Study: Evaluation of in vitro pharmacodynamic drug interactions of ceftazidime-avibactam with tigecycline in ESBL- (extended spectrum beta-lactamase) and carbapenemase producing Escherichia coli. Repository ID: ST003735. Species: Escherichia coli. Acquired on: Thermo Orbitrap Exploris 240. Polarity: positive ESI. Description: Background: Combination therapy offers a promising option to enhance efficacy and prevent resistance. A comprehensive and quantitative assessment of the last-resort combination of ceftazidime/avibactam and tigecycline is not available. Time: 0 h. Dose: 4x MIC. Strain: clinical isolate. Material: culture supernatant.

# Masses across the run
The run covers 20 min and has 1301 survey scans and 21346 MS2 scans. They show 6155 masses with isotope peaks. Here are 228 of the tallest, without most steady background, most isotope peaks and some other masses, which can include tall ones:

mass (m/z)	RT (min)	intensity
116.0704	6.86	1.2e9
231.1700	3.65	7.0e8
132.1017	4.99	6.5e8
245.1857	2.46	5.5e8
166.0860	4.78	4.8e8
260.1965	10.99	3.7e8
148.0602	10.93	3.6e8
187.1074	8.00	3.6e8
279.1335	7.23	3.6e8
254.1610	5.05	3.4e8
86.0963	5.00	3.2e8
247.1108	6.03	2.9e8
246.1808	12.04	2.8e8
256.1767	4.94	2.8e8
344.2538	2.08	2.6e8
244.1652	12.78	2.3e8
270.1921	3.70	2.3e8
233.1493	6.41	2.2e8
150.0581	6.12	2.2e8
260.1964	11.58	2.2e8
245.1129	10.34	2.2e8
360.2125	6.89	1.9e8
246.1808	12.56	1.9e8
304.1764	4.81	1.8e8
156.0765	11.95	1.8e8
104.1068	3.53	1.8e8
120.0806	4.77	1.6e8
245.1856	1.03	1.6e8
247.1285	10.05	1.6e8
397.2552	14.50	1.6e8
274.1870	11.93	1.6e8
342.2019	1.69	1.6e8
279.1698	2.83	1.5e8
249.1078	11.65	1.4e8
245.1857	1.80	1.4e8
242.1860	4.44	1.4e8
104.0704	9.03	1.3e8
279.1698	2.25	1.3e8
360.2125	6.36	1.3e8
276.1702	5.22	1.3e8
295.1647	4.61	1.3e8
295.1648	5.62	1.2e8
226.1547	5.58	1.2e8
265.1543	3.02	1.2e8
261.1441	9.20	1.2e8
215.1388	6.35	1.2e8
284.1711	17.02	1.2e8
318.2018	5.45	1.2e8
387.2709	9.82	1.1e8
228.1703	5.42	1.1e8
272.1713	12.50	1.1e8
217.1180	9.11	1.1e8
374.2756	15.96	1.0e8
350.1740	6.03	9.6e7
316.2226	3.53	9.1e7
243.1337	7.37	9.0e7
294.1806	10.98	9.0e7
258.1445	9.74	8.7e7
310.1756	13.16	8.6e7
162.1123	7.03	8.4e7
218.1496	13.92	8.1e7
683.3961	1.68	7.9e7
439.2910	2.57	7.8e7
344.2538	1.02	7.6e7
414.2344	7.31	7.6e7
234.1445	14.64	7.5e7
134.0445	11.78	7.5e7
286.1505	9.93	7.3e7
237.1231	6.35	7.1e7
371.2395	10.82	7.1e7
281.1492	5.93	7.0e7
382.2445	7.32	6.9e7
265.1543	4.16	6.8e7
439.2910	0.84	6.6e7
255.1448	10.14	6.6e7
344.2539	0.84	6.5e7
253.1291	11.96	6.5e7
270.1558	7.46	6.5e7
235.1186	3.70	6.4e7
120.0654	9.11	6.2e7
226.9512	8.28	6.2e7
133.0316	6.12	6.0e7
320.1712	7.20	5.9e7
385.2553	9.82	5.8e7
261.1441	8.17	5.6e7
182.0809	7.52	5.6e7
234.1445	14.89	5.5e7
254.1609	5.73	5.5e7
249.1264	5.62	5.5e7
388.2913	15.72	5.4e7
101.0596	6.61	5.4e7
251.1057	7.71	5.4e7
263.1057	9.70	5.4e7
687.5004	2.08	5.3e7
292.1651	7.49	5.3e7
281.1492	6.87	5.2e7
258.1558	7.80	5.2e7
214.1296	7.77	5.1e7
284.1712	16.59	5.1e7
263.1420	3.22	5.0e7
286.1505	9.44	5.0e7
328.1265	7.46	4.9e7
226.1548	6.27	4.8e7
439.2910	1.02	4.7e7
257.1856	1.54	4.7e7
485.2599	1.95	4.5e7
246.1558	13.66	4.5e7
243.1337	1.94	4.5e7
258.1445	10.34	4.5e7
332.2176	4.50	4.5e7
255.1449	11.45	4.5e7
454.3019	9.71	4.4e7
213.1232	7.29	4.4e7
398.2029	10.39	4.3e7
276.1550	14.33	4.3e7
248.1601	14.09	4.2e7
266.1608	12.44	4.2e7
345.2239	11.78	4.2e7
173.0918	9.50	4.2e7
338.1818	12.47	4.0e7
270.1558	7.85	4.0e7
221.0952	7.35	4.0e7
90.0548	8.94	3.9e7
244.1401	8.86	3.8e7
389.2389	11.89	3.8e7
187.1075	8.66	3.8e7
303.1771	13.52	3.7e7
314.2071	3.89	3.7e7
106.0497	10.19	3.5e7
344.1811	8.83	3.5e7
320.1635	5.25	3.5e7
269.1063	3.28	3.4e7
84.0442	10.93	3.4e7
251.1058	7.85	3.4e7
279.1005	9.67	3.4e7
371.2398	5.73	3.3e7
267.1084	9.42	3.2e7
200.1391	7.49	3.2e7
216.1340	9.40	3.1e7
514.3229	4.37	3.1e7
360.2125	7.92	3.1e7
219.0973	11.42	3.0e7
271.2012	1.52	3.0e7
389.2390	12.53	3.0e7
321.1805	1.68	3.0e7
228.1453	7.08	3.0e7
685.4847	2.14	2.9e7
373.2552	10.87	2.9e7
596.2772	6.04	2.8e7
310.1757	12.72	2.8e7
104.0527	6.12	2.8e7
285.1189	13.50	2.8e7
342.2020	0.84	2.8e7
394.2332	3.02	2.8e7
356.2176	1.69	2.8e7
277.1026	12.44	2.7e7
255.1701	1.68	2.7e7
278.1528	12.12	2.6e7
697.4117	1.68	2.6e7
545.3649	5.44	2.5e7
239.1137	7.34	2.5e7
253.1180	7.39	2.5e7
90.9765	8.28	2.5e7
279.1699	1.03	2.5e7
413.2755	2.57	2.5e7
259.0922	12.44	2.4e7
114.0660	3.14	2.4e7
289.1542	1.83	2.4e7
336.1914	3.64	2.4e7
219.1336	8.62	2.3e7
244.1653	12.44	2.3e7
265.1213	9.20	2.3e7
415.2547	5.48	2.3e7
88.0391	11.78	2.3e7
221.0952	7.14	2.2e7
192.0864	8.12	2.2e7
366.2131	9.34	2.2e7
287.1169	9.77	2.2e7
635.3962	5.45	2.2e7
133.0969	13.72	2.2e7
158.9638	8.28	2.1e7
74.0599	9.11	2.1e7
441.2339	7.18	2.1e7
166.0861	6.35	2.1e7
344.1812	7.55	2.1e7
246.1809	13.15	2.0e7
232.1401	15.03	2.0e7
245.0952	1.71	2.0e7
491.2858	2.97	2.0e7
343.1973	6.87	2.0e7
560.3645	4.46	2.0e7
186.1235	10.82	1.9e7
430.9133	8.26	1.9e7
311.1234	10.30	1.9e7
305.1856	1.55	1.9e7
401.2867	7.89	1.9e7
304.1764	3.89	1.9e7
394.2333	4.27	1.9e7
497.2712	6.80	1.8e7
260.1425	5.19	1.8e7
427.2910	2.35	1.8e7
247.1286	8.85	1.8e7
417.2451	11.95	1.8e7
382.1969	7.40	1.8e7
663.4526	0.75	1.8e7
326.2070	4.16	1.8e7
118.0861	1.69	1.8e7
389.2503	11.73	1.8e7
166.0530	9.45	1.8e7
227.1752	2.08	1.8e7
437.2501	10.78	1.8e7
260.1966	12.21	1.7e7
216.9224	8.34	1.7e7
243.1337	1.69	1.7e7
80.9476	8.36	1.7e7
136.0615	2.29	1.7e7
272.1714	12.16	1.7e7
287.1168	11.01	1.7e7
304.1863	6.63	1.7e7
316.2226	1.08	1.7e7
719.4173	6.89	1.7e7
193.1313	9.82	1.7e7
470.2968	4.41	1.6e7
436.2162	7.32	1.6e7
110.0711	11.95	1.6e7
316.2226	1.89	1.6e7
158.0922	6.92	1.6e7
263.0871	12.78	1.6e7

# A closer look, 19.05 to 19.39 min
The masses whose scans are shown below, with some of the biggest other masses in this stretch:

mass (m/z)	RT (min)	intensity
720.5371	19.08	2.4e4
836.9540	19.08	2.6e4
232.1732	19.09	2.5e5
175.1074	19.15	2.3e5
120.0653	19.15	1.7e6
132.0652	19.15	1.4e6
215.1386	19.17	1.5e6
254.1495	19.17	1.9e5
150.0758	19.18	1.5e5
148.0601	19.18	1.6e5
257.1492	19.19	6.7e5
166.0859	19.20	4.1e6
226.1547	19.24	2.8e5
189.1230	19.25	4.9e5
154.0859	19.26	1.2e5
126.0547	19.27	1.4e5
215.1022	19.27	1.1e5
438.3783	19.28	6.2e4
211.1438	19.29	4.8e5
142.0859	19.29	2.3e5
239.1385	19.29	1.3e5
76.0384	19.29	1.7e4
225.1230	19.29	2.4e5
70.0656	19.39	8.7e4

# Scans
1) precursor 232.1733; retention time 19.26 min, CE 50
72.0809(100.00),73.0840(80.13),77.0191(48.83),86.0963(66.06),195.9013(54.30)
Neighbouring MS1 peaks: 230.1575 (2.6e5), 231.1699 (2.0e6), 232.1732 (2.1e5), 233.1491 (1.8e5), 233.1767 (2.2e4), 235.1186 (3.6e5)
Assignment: The ion is C11H23N2O3+. The selected precursor is its M+1 isotope peak.

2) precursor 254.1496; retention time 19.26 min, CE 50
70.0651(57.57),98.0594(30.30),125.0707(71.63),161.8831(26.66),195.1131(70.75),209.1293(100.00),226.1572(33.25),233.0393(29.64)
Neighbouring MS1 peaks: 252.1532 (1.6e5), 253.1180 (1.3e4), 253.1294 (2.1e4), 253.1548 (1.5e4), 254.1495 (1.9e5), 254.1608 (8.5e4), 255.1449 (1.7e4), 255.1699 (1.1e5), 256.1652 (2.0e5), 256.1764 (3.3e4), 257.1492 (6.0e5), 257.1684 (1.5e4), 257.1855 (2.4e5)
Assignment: The ion is C12H20N3O3+. Likely class: Carboxylic acids and derivatives.
Assigned peaks: 195.1131: C10H15N2O2+ (loss of C2H5NO); 125.0707: C6H9N2O+; 98.0594: C5H8NO+; 70.0651: C4H8N+

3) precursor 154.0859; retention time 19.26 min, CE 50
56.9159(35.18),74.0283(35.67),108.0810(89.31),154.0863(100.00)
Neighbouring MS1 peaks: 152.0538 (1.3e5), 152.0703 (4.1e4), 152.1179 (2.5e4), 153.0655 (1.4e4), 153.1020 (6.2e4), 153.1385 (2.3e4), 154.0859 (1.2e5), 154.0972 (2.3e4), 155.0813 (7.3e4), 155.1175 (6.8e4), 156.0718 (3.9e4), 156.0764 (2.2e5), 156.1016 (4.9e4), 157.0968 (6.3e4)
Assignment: C8H12NO2+; most likely C8H11NO2 as [M+H]+. No structure assigned.
Assigned peaks: 154.0863: precursor; 108.0810: C7H10N+ (loss of CH2O2)

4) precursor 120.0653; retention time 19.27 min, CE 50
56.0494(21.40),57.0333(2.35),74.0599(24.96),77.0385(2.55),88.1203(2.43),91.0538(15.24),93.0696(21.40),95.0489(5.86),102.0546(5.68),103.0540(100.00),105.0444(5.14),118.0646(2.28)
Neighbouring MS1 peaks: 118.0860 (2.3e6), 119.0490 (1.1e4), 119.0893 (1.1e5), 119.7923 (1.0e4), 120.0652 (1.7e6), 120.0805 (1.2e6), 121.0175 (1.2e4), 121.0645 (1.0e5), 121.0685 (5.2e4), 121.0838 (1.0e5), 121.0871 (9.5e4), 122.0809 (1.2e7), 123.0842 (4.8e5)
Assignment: The ion is C4H10NO3+.

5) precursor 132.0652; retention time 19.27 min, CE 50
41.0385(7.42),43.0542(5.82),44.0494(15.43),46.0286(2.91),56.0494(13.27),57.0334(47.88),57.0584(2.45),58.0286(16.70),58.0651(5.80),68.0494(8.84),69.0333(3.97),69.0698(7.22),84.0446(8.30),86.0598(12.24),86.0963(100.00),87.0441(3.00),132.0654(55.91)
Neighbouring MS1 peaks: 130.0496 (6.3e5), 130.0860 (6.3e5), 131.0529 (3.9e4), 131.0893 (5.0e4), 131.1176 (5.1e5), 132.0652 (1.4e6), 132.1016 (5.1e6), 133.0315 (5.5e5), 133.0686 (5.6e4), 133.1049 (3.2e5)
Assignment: The ion is C5H10NO3+. The spectrum may be mixed.
Assigned peaks: 132.0654: precursor; 86.0598: C4H8NO+ (loss of CH2O2); 84.0446: C4H6NO+ (loss of CH4O2); 68.0494: C4H6N+ (loss of CH2O2 + H2O); 58.0651: C3H8N+ (loss of C2H2O3); 58.0286: C2H4NO+ (loss of C3H6O2); 57.0334: C3H5O+ (loss of C2H5NO2); 56.0494: C3H6N+ (loss of C2H4O3); 44.0494: C2H6N+ (loss of C3H4O3); 43.0542: C3H7+ (loss of C2H3NO3); 41.0385: C3H5+ (loss of C2H5NO3)

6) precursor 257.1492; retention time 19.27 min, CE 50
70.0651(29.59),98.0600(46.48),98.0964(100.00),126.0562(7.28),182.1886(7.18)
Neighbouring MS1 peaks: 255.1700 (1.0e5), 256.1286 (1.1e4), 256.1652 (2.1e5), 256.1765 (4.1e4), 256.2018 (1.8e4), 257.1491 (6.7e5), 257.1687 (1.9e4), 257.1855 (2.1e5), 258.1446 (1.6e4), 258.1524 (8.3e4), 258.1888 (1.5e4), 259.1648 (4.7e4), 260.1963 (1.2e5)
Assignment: C12H21N2O4+; most likely C12H20N2O4 as [M+H]+. No structure assigned.
Structure candidates for C12H20N2O4 [M+H]+, most likely first: CCC(C)C(NC(=O)CN1CCCC1=O)C(=O)O, p=0.10; CC(C)CC(NC(=O)C1CCCN1C=O)C(=O)O (in silico), p=0.06; CCC(C)C(NC(=O)C1CCCN1C=O)C(=O)O (in silico), p=0.05; CC(C)CC(NC(=O)CN1CCCC1=O)C(=O)O, p=0.03; none of these, p=0.76
Assigned peaks: 98.0964: C6H12N+; 98.0600: C5H8NO+; 70.0651: C4H8N+

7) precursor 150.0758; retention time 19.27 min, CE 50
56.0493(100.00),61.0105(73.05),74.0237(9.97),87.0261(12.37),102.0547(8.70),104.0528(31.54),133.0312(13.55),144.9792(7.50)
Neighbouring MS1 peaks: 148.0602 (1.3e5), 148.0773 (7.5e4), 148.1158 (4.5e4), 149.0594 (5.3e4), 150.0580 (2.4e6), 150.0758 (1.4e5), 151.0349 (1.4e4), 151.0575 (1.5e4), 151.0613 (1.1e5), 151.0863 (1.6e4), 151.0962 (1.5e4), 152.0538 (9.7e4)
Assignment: C5H12NO4+; most likely C5H11NO4 as [M+H]+. No structure assigned. Much of the strong signal is not assigned to this ion. The spectrum may be mixed.

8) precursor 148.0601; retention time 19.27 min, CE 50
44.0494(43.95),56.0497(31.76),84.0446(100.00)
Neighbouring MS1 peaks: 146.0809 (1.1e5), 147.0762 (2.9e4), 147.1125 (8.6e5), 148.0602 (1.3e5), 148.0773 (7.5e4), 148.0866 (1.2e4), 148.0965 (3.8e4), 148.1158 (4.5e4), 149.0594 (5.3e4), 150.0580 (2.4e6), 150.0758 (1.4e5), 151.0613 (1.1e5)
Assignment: C5H10NO4+; most likely C5H9NO4 as [M+H]+. No structure assigned. Likely class: Carboxylic acids and derivatives. The spectrum may be mixed.
Structure candidates for C5H9NO4 [M+H]+, most likely first: glutamic acid, NC(CCC(=O)O)C(=O)O, p=0.37; 4-Hydroxyglutamate semialdehyde, NC(CC(O)C=O)C(=O)O, p=0.04; none of these, p=0.59
Assigned peaks: 84.0446: C4H6NO+ (loss of CH2O2 + H2O); 56.0497: C3H6N+ (loss of C2H4O4); 44.0494: C2H6N+

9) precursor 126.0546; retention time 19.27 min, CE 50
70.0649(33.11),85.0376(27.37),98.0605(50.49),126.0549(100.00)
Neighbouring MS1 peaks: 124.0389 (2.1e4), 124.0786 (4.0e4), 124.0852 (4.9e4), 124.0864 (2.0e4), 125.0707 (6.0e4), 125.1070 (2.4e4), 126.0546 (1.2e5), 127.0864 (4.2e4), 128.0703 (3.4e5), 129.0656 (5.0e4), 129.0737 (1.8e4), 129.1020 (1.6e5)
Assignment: C6H8NO2+; most likely C6H7NO2 as [M+H]+. No structure assigned.
Assigned peaks: 126.0549: precursor; 98.0605: C5H8NO+ (loss of CO); 70.0649: C4H8N+ (loss of C2O2)

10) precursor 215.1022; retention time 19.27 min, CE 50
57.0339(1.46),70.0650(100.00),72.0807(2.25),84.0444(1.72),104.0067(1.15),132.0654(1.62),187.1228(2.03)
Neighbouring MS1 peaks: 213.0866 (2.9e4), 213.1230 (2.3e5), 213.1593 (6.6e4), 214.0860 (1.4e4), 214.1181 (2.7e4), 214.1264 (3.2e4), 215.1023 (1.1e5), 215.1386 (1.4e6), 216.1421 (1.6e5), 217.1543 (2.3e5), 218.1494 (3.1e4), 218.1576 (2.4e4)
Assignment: C9H15N2O4+; most likely C9H14N2O4 as [M+H]+. No structure assigned. The spectrum may be mixed.
Assigned peaks: 70.0650: C4H8N+

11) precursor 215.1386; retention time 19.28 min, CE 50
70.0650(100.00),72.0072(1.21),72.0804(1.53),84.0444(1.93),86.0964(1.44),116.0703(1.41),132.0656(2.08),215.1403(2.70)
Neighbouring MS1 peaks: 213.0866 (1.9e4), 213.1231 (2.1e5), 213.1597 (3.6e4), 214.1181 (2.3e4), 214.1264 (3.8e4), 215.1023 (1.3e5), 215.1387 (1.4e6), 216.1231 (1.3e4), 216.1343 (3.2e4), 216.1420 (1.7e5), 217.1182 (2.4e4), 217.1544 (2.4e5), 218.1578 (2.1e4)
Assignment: [M+H]+ of C10H18N2O3; probably H-Pro-Val-OH, CC(C)C(NC(=O)C1CCCN1)C(=O)O or a near isomer.
Assigned peaks: 215.1403: precursor; 70.0650: C4H8N+

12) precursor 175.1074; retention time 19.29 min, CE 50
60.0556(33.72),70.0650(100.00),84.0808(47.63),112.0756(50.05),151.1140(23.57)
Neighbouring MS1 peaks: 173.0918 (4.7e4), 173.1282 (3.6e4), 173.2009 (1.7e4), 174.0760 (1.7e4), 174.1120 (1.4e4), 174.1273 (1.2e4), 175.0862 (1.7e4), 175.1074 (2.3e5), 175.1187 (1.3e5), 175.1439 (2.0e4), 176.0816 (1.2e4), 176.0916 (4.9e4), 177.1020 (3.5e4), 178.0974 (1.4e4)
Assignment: The ion is C7H15N2O3+. Likely class: Carboxylic acids and derivatives.
Assigned peaks: 112.0756: C6H10NO+ (loss of CH5NO2); 84.0808: C5H10N+ (loss of C2H5NO3); 70.0650: C4H8N+

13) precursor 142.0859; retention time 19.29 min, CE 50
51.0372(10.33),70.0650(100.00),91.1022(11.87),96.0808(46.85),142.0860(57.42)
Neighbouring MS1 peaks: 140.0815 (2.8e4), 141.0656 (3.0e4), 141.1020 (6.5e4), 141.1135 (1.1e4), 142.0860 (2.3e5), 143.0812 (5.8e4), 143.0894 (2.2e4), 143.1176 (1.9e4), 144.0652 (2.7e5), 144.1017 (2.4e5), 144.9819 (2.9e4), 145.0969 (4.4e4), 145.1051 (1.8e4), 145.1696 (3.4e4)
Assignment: C7H12NO2+; most likely C7H11NO2 as [M+H]+. No structure assigned.
Assigned peaks: 142.0860: precursor; 96.0808: C6H10N+ (loss of CH2O2); 70.0650: C4H8N+ (loss of C3H4O2)

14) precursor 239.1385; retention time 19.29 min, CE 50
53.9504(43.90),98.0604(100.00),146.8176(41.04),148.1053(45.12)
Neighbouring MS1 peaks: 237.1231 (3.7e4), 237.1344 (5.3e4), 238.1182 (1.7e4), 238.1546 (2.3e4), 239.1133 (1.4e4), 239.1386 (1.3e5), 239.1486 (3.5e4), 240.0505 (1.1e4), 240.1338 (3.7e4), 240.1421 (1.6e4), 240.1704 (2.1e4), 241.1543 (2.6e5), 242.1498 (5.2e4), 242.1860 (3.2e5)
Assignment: Best ion formula, uncertain: C12H19N2O3+. Much of the strong signal is not assigned to this ion.

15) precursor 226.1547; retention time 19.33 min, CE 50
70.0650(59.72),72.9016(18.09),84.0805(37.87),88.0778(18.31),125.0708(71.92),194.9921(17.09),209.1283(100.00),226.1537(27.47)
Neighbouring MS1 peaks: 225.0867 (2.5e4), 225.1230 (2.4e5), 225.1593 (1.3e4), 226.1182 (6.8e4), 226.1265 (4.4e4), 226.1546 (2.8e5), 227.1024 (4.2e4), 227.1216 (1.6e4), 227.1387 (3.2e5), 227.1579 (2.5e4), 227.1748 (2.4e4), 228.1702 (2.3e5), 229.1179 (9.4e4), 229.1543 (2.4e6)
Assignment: C11H20N3O2+; most likely C11H19N3O2 as [M+H]+. No structure assigned.
Assigned peaks: 226.1537: precursor; 209.1283: C11H17N2O2+ (loss of NH3); 125.0708: C6H9N2O+; 84.0805: C5H10N+; 70.0650: C4H8N+

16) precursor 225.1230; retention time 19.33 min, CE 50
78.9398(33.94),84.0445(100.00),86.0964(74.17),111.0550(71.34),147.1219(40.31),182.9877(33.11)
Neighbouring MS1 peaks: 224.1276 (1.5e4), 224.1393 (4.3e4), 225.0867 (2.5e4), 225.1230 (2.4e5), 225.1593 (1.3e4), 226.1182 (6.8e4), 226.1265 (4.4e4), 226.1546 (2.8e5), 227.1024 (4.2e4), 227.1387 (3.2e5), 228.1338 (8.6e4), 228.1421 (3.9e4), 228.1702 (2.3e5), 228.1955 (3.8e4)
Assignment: The ion is C11H17N2O3+.
Assigned peaks: 111.0550: C5H7N2O+; 86.0964: C5H12N+; 84.0445: C4H6NO+

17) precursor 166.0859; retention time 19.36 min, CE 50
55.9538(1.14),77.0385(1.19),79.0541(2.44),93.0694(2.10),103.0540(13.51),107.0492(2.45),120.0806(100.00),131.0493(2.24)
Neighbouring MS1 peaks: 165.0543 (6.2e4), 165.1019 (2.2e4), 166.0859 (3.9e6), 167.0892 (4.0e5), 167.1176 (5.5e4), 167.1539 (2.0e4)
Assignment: Neutral formula C9H11NO2 ([M+H]+); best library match Phenylalanine, SMILES NC(Cc1ccccc1)C(=O)O.
Assigned peaks: 131.0493: C9H7O+ (loss of H2O + NH3); 120.0806: C8H10N+ (loss of CH2O2); 107.0492: C7H7O+ (loss of C2H5NO); 103.0540: C8H7+ (loss of CH5NO2); 93.0694: C7H9+ (loss of C2H3NO2); 79.0541: C6H7+ (loss of C3H5NO2)

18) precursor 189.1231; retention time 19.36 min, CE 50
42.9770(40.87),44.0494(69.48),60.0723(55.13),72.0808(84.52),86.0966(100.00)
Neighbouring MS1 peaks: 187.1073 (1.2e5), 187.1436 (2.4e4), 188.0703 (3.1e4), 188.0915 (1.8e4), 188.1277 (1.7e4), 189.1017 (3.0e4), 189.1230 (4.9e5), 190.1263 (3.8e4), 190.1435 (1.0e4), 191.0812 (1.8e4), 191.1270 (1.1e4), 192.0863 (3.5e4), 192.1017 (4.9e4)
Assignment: The ion is C8H17N2O3+.
Assigned peaks: 86.0966: C5H12N+; 72.0808: C4H10N+; 44.0494: C2H6N+

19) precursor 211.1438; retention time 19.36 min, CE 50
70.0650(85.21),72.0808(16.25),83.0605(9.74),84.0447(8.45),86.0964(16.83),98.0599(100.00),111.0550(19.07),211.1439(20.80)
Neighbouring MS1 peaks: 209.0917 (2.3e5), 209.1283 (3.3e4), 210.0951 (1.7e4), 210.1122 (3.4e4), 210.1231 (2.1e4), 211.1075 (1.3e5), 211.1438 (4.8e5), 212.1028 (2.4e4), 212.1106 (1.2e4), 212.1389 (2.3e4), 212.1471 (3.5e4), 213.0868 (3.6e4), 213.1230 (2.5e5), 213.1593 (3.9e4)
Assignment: The ion is C11H19N2O2+.
Assigned peaks: 211.1439: precursor; 111.0550: C5H7N2O+; 98.0599: C5H8NO+; 86.0964: C5H12N+; 84.0447: C4H6NO+; 83.0605: C4H7N2+; 72.0808: C4H10N+; 70.0650: C4H8N+

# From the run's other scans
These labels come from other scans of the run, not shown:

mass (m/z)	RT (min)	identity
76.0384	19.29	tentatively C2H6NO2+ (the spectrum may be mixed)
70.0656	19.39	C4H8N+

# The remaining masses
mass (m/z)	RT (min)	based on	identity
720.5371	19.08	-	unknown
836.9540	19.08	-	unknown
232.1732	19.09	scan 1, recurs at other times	perhaps an isotope peak of C11H23N2O3+ (perhaps background, or a peak's tail)
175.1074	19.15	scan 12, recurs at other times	C7H15N2O3+ (perhaps background, or a peak's tail)
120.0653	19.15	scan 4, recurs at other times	probably C4H10NO3+ (perhaps background, or a peak's tail)
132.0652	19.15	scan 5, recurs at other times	C5H10NO3+ (the spectrum may be mixed) (perhaps background, or a peak's tail)
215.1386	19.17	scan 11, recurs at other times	likely H-Pro-Val-OH or an isomer, C10H18N2O3 [M+H]+ (perhaps background, or a peak's tail)
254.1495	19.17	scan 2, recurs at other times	C12H20N3O3+ (perhaps background, or a peak's tail)
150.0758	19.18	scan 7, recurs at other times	probably C5H11NO4 [M+H]+ (the spectrum may be mixed) (perhaps background, or a peak's tail)
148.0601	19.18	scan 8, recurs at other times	probably C5H9NO4 [M+H]+ (the spectrum may be mixed) (perhaps background, or a peak's tail)
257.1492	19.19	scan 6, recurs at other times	probably C12H20N2O4 [M+H]+ (perhaps background, or a peak's tail)
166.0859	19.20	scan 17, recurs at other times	putatively Phenylalanine, C9H11NO2 [M+H]+ (perhaps background, or a peak's tail)
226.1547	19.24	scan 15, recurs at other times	probably C11H19N3O2 [M+H]+ (perhaps background, or a peak's tail)
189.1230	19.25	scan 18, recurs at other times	C8H17N2O3+ (perhaps background, or a peak's tail)
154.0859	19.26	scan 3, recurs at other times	probably C8H11NO2 [M+H]+ (perhaps background, or a peak's tail)
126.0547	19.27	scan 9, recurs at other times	probably C6H7NO2 [M+H]+ (perhaps background, or a peak's tail)
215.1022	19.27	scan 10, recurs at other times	probably C9H14N2O4 [M+H]+ (the spectrum may be mixed) (perhaps background, or a peak's tail)
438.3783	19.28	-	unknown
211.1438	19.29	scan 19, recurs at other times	C11H19N2O2+ (perhaps background, or a peak's tail)
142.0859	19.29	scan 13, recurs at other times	probably C7H11NO2 [M+H]+ (perhaps background, or a peak's tail)
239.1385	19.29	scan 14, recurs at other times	tentatively C12H19N2O3+ (the spectrum may be mixed) (perhaps background, or a peak's tail)
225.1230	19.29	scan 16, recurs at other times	C11H17N2O3+ (perhaps background, or a peak's tail)